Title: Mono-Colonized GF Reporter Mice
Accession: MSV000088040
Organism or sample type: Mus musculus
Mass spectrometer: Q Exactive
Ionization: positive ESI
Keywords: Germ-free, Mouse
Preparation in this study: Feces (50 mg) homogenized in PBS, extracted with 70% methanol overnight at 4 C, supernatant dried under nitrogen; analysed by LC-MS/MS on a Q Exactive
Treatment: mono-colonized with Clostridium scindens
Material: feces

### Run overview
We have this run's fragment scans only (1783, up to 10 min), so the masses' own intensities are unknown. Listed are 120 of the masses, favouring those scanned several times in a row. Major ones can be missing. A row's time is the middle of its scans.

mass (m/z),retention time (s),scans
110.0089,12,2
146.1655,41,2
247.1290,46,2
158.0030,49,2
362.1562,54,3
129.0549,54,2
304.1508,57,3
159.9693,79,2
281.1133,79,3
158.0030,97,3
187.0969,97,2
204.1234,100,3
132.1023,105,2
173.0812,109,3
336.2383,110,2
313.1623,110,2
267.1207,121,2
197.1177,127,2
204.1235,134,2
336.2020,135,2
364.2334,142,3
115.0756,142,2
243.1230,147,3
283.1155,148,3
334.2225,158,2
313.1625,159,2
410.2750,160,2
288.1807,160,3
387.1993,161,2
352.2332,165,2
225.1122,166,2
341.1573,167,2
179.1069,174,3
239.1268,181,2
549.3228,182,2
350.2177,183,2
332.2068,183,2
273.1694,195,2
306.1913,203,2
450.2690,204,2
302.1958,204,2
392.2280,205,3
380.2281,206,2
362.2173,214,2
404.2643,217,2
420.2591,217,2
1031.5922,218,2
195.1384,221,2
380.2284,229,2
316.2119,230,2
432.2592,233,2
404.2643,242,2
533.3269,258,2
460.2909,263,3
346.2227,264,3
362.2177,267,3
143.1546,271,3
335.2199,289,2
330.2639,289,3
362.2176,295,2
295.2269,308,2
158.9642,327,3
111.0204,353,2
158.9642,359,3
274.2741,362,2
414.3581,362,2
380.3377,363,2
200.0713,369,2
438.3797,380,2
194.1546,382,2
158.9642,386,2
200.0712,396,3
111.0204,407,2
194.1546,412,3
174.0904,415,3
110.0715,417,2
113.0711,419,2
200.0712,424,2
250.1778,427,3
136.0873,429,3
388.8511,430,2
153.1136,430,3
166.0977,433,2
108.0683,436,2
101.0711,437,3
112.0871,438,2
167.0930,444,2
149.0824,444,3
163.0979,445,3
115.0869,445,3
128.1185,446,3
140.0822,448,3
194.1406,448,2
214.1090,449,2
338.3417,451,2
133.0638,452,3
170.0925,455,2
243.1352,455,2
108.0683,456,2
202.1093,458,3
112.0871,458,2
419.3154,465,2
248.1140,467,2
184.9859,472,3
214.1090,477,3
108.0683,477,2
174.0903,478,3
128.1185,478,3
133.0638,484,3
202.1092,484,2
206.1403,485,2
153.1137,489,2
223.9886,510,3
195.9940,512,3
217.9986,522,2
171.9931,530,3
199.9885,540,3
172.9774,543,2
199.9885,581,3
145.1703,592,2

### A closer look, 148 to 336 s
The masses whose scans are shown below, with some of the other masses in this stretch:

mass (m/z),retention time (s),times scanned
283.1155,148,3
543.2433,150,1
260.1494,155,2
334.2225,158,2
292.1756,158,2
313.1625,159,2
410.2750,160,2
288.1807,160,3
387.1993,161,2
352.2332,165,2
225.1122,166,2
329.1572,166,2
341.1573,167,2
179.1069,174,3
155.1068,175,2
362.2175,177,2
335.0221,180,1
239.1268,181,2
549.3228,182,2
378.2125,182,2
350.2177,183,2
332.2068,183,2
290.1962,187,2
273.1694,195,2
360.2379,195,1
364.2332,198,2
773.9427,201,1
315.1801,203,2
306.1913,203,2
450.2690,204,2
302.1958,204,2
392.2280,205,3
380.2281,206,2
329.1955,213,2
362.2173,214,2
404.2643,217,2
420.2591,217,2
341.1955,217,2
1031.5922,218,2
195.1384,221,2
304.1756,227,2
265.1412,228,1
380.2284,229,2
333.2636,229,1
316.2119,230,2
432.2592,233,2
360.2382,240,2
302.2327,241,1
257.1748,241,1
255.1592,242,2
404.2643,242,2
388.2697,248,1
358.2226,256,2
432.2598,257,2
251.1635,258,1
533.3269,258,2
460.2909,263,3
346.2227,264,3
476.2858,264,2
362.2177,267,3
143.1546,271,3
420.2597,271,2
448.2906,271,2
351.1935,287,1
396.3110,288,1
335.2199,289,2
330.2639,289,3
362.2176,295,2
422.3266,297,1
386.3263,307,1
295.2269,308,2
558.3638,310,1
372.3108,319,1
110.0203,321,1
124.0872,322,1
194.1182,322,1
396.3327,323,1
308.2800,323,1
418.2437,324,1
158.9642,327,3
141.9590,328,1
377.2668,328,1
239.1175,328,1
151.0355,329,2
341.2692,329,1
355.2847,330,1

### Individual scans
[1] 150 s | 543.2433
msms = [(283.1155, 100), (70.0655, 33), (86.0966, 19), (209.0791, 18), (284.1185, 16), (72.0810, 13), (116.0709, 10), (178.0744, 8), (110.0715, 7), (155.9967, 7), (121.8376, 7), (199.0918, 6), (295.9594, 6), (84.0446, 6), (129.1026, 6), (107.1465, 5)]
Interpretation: Low-mass fragments fit 116.0709 C5H10NO2+, 110.0715 C5H8N3+, 86.0966 C5H12N+, 72.0810 C4H10N+, 70.0655 C4H8N+. Formula: undetermined. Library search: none.

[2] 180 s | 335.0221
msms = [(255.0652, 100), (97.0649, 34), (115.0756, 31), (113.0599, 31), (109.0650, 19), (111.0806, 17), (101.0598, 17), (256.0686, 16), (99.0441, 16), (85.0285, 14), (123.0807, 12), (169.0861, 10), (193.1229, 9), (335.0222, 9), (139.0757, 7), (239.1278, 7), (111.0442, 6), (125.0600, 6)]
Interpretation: Mass differences fit SO3 to 255.0652. C15H11O7S+; most likely C15H10O7S as [M+H]+. No structure assigned.

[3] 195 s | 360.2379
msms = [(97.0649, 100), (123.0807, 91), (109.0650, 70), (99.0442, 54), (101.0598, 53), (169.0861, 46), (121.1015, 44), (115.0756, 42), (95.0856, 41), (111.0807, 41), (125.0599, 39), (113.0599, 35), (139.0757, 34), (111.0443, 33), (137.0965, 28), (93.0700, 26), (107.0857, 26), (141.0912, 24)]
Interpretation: C18H34NO6+; most likely C18H30O6 as [M+NH4]+. No structure assigned.

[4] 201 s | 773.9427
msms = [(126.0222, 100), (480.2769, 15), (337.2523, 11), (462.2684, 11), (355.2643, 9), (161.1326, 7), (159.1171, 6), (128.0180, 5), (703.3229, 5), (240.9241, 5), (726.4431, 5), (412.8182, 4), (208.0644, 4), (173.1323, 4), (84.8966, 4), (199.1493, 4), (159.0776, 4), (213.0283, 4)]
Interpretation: Low-mass fragments fit 161.1326 C12H17+, 159.1171 C12H15+. Formula: undetermined. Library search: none.

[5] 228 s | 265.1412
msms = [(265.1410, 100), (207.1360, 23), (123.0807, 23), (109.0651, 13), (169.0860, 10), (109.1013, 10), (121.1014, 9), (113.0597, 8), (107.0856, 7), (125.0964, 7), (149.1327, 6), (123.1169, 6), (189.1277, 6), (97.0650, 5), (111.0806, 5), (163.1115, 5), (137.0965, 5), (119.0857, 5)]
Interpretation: The ion is C13H22NaO4+. Another ion of the same compound would help confirm this.

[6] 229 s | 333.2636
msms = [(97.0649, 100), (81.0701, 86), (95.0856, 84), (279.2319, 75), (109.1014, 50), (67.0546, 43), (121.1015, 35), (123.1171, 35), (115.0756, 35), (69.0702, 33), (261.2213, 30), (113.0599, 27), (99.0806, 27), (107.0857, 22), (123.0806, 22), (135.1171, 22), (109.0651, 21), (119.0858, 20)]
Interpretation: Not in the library, but it fragments like FA 18:1;O2 offset by +18.0106 = +H2O. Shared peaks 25, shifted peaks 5. Ion formula C18H37O5+. The link is tentative.

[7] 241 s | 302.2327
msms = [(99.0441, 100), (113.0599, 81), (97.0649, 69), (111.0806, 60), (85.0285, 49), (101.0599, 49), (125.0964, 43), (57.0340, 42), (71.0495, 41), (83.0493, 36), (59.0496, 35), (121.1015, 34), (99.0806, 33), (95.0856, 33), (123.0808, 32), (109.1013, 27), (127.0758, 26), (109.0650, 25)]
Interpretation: Best ion formula, uncertain: C16H32NO4+.

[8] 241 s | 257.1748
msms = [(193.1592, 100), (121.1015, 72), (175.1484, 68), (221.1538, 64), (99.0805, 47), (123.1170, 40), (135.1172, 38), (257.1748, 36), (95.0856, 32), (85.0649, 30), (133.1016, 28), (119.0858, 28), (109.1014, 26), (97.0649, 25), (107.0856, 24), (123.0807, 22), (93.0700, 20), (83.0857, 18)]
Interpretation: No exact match. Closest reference: Dodecanedioic acid, O=C(O)CCCCCCCCCCC(=O)O ([M+H]+ 231.1591), shifted by +26.0157 (+C2H2). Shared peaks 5, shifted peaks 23. So [M+H]+ of C14H24O4. The formula is firmer than the structure.

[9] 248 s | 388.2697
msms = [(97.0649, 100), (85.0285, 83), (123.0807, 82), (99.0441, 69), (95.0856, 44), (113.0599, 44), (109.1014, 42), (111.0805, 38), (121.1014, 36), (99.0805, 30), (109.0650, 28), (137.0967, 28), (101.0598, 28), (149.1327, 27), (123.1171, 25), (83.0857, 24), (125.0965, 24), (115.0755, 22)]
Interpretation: acylcarnitine; CAR 13:1;O2; C20H37NO6; [M+H]+.

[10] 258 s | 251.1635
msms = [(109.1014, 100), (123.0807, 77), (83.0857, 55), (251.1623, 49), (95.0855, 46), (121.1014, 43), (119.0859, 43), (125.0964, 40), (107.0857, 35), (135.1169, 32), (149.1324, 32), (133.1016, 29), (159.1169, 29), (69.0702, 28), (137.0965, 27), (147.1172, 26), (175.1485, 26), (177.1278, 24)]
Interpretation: The ion is C15H23O3+.

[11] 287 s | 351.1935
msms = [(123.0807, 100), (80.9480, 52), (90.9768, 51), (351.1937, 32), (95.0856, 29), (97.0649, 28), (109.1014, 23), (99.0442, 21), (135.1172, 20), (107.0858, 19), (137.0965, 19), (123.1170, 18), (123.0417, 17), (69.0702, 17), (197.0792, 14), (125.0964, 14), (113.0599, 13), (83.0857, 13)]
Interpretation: The ion is C18H32KO4+. Another ion of the same compound would help confirm this.

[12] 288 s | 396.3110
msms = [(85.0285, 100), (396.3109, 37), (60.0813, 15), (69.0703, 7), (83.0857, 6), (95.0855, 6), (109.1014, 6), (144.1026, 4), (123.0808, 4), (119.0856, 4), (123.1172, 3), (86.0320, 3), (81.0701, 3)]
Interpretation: The ion is C23H42NO4+. Likely class: Fatty Acyls.

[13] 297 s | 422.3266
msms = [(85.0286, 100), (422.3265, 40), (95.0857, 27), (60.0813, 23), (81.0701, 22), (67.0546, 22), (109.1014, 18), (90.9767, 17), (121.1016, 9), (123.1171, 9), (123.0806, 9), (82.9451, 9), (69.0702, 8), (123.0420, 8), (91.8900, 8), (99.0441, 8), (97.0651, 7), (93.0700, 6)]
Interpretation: The ion is C25H44NO4+. Likely class: Fatty Acyls.

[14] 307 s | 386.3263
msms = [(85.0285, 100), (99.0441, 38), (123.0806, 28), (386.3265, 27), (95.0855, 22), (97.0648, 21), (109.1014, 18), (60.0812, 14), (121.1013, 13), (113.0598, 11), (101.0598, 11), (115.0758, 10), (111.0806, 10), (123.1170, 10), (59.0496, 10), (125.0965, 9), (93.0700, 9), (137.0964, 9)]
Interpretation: The ion is C22H44NO4+. Likely class: Fatty Acyls.

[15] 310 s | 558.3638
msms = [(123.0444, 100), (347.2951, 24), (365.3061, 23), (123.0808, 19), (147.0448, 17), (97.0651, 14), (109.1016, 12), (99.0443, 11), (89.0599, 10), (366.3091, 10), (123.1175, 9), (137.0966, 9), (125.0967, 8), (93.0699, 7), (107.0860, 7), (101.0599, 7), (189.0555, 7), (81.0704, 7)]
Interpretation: Best ion formula, uncertain: C29H52NO9+.

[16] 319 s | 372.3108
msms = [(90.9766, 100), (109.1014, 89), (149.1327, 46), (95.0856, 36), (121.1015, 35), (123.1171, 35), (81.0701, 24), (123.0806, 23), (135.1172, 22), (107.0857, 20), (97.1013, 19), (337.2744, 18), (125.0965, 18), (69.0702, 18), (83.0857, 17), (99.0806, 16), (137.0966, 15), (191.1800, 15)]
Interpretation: Mass differences fit H2O + NH3 to 337.2744. C21H42NO4+; most likely C21H38O4 as [M+NH4]+. No structure assigned.

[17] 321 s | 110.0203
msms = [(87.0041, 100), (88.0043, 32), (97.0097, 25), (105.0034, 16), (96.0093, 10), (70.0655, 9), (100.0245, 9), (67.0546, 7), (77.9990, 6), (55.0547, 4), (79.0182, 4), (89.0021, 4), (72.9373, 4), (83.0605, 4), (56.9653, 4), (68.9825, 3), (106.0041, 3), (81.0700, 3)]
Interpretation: Reads as inorganic or metal-containing ion.

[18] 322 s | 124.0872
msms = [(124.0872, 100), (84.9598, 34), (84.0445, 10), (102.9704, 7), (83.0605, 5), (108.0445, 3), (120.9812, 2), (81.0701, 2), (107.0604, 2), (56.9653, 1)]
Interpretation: Best ion formula, uncertain: C6H10N3+. The call may need more than this one scan.

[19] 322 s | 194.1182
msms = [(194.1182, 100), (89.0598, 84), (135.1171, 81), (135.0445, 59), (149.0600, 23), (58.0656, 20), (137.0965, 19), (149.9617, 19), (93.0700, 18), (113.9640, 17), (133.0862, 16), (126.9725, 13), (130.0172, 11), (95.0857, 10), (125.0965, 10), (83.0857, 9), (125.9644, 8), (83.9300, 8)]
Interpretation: Mass differences fit C2H7N to 149.0600, C3H9N to 135.0445. Best ion formula, uncertain: C11H16NO2+.

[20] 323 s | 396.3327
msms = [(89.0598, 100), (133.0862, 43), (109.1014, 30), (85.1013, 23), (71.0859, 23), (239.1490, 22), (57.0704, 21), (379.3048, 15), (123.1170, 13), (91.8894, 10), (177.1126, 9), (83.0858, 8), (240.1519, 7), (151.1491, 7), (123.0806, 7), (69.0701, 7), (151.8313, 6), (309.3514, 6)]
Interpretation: C20H46NO6+; most likely C20H42O6 as [M+NH4]+. No structure assigned.
Possible structures for C20H42O6 [M+NH4]+ (probability):
2-[2-[2-[2-(2-decoxyethoxy)ethoxy]ethoxy]ethoxy]ethanol, CCCCCCCCCCOCCOCCOCCOCCOCCO: 0.10
something else: 0.90

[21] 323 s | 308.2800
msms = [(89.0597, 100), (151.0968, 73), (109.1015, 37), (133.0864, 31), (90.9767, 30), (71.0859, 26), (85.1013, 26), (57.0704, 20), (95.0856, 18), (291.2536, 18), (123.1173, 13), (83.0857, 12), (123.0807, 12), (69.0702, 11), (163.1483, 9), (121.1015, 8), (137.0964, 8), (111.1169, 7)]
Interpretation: Mass differences fit NH3 to 291.2536. Tentatively 2-[2-(2-decoxyethoxy)ethoxy]ethanol, CCCCCCCCCCOCCOCCOCCO or a related isomer (C16H34O4, [M+NH4]+). Likely class: Organooxygen compounds.
Possible structures for C16H34O4 [M+NH4]+ (probability):
2-[2-(2-decoxyethoxy)ethoxy]ethanol, CCCCCCCCCCOCCOCCOCCO: 0.37
2-[2-[2-(7-methylnonoxy)ethoxy]ethoxy]ethanol, CCC(C)CCCCCCOCCOCCOCCO: 0.04
something else: 0.59

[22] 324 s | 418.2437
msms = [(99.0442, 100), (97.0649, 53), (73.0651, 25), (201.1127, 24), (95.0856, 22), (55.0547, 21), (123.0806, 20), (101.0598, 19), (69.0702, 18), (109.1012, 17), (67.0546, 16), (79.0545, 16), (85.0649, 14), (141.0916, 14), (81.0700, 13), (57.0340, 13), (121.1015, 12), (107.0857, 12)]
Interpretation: Best ion formula, uncertain: C20H36NO8+.

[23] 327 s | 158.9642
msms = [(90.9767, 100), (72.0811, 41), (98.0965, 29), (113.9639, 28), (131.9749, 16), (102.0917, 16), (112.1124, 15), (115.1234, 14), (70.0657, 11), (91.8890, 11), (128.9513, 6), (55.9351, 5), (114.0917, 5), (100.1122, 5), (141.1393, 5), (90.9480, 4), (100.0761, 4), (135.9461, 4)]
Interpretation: Formula: undetermined. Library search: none.

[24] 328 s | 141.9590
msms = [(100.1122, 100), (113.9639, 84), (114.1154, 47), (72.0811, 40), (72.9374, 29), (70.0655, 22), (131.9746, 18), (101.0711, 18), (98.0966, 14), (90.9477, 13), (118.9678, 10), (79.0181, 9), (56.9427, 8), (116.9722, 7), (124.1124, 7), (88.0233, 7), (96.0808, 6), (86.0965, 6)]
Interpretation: Mass differences fit CO to 113.9639. Formula: undetermined. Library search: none.

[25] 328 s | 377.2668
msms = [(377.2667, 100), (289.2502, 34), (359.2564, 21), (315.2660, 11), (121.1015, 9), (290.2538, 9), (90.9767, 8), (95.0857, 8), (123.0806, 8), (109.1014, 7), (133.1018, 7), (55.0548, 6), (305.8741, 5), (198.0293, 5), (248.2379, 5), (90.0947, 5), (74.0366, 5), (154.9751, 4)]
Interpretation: Mass differences fit H2O to 359.2564. [M+Na]+ of C21H38O4; best candidate, uncertain: Rioprostil, CCCCC(C)(O)CC=CC1C(O)CC(=O)C1CCCCCCCO. Likely class: Fatty Acyls.
Possible structures for C21H38O4 [M+Na]+ (probability):
Rioprostil, CCCCC(C)(O)CC=CC1C(O)CC(=O)C1CCCCCCCO: 0.70
something else: 0.30

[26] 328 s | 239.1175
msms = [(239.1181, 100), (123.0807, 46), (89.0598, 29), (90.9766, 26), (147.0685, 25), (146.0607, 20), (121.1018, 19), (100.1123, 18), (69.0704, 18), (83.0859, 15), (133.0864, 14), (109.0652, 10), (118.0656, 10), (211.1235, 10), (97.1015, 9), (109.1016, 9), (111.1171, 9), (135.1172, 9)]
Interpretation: Mass differences fit CO to 211.1235. Best ion formula, uncertain: C15H15N2O+. The call may need more than this one scan.

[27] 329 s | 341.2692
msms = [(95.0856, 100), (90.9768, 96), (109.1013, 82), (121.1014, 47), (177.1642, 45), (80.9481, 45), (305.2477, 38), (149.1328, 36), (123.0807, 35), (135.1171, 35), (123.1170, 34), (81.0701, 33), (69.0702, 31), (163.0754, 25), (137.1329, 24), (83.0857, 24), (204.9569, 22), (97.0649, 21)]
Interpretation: Mass differences fit 2 H2O to 305.2477. C20H37O4+; most likely C20H36O4 as [M+H]+. No structure assigned.

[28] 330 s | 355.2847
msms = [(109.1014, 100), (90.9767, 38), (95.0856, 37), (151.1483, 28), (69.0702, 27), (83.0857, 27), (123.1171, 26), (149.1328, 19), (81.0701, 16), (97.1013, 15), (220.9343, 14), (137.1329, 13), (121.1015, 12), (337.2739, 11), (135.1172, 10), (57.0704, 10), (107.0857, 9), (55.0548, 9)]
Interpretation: Comes out with scan 25, and the two masses fit one molecule, C21H38O4, as [M+Na]+ there and [M+H]+ here. So this ion is probably C21H39O4+.

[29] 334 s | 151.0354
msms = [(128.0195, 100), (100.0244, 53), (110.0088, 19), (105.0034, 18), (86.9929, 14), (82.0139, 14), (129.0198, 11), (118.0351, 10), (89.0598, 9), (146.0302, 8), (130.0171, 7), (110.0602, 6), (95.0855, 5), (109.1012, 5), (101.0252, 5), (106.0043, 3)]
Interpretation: Reads as magnesium adduct ion (MgC5H7N2O2+).

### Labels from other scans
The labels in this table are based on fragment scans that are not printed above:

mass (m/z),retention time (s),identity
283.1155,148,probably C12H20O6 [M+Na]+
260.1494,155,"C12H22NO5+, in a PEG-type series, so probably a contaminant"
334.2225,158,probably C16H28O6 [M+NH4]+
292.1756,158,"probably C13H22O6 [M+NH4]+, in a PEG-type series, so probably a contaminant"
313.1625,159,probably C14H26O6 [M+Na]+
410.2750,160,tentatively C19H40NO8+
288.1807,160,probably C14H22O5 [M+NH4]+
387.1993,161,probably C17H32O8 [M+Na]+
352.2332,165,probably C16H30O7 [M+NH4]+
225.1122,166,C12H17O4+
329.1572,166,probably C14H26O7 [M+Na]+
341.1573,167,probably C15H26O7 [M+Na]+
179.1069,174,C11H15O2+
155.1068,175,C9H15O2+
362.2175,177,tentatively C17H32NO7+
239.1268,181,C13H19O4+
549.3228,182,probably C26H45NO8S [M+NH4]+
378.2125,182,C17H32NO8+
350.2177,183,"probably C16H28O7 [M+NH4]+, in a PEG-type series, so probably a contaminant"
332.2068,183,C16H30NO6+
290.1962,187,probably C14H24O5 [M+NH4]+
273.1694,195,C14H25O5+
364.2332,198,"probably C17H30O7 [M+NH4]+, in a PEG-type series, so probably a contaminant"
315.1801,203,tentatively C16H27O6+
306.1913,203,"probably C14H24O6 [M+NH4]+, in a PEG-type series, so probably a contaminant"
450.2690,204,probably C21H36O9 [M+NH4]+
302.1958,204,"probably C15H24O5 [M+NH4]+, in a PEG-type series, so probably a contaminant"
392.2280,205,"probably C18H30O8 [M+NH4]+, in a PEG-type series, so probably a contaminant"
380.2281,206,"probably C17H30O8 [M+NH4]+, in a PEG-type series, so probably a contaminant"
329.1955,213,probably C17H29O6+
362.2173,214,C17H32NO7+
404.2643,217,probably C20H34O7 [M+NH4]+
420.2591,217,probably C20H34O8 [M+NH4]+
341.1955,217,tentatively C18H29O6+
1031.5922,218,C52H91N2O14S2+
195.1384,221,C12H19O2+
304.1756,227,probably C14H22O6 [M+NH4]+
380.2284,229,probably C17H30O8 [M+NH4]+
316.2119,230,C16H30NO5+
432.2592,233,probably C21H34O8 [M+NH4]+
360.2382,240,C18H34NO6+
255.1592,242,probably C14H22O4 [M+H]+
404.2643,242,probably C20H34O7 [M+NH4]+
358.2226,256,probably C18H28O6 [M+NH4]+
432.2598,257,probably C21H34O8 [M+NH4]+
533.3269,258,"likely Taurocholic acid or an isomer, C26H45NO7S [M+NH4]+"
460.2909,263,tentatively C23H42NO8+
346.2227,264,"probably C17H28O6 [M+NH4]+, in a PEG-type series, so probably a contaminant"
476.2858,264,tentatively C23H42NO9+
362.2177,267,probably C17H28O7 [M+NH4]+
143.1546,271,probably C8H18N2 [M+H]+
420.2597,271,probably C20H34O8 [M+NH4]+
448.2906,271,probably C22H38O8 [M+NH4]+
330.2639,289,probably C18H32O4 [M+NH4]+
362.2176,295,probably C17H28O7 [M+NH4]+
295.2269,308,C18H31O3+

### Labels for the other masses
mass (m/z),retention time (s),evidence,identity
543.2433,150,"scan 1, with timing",probably [2M+Na]+ of the molecule that gives 283.1155 (C12H20O6)
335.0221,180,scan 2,probably C15H10O7S [M+H]+
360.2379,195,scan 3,probably C18H30O6 [M+NH4]+
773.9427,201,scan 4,not assigned
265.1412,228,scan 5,probably C13H22NaO4+
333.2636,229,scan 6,C18H37O5+
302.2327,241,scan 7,tentatively C16H32NO4+
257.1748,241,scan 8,probably C14H24O4 [M+H]+
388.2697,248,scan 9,"CAR 13:1;O2, C20H37NO6 [M+H]+"
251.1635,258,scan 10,C15H23O3+
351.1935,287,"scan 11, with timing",probably [M+K]+ of the molecule that gives 330.2639 (C18H32O4)
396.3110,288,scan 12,C23H42NO4+
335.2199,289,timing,probably [M+Na]+ of the molecule that gives 330.2639 (C18H32O4)
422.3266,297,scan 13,C25H44NO4+
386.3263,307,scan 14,C22H44NO4+
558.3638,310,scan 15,tentatively C29H52NO9+
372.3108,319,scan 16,probably C21H38O4 [M+NH4]+
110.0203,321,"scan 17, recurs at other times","probably an inorganic or metal-containing ion (perhaps background, or a peak's tail)"
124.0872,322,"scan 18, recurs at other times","tentatively C6H10N3+ (perhaps background, or a peak's tail)"
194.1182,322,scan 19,tentatively C11H16NO2+
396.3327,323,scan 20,probably C20H42O6 [M+NH4]+
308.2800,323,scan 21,"tentatively 2-[2-(2-decoxyethoxy)ethoxy]ethanol or an isomer, C16H34O4 [M+NH4]+, usually a lab contaminant"
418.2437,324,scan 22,tentatively C20H36NO8+
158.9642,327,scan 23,not assigned
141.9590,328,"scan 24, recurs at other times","not assigned (perhaps background, or a peak's tail)"
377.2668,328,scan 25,"tentatively Rioprostil, C21H38O4 [M+Na]+"
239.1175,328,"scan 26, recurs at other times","tentatively C15H15N2O+ (perhaps background, or a peak's tail)"
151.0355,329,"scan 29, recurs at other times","probably a magnesium adduct ion (perhaps background, or a peak's tail)"
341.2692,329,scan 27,probably C20H36O4 [M+H]+
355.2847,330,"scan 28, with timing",probably [M+H]+ of the molecule that gives 377.2668 (tentatively Rioprostil)

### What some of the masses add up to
- At 148 s, 2 masses probably come from one molecule, C12H20O6: 283.1155 [M+Na]+ and 543.2433 [2M+Na]+.
- At 289 s, 3 masses probably come from one molecule, C18H32O4: 330.2639 [M+NH4]+, 335.2199 [M+Na]+ and 351.1935 [M+K]+.
- At 328 s, 2 masses probably come from one molecule, tentatively Rioprostil (C21H38O4): 377.2668 [M+Na]+ and 355.2847 [M+H]+.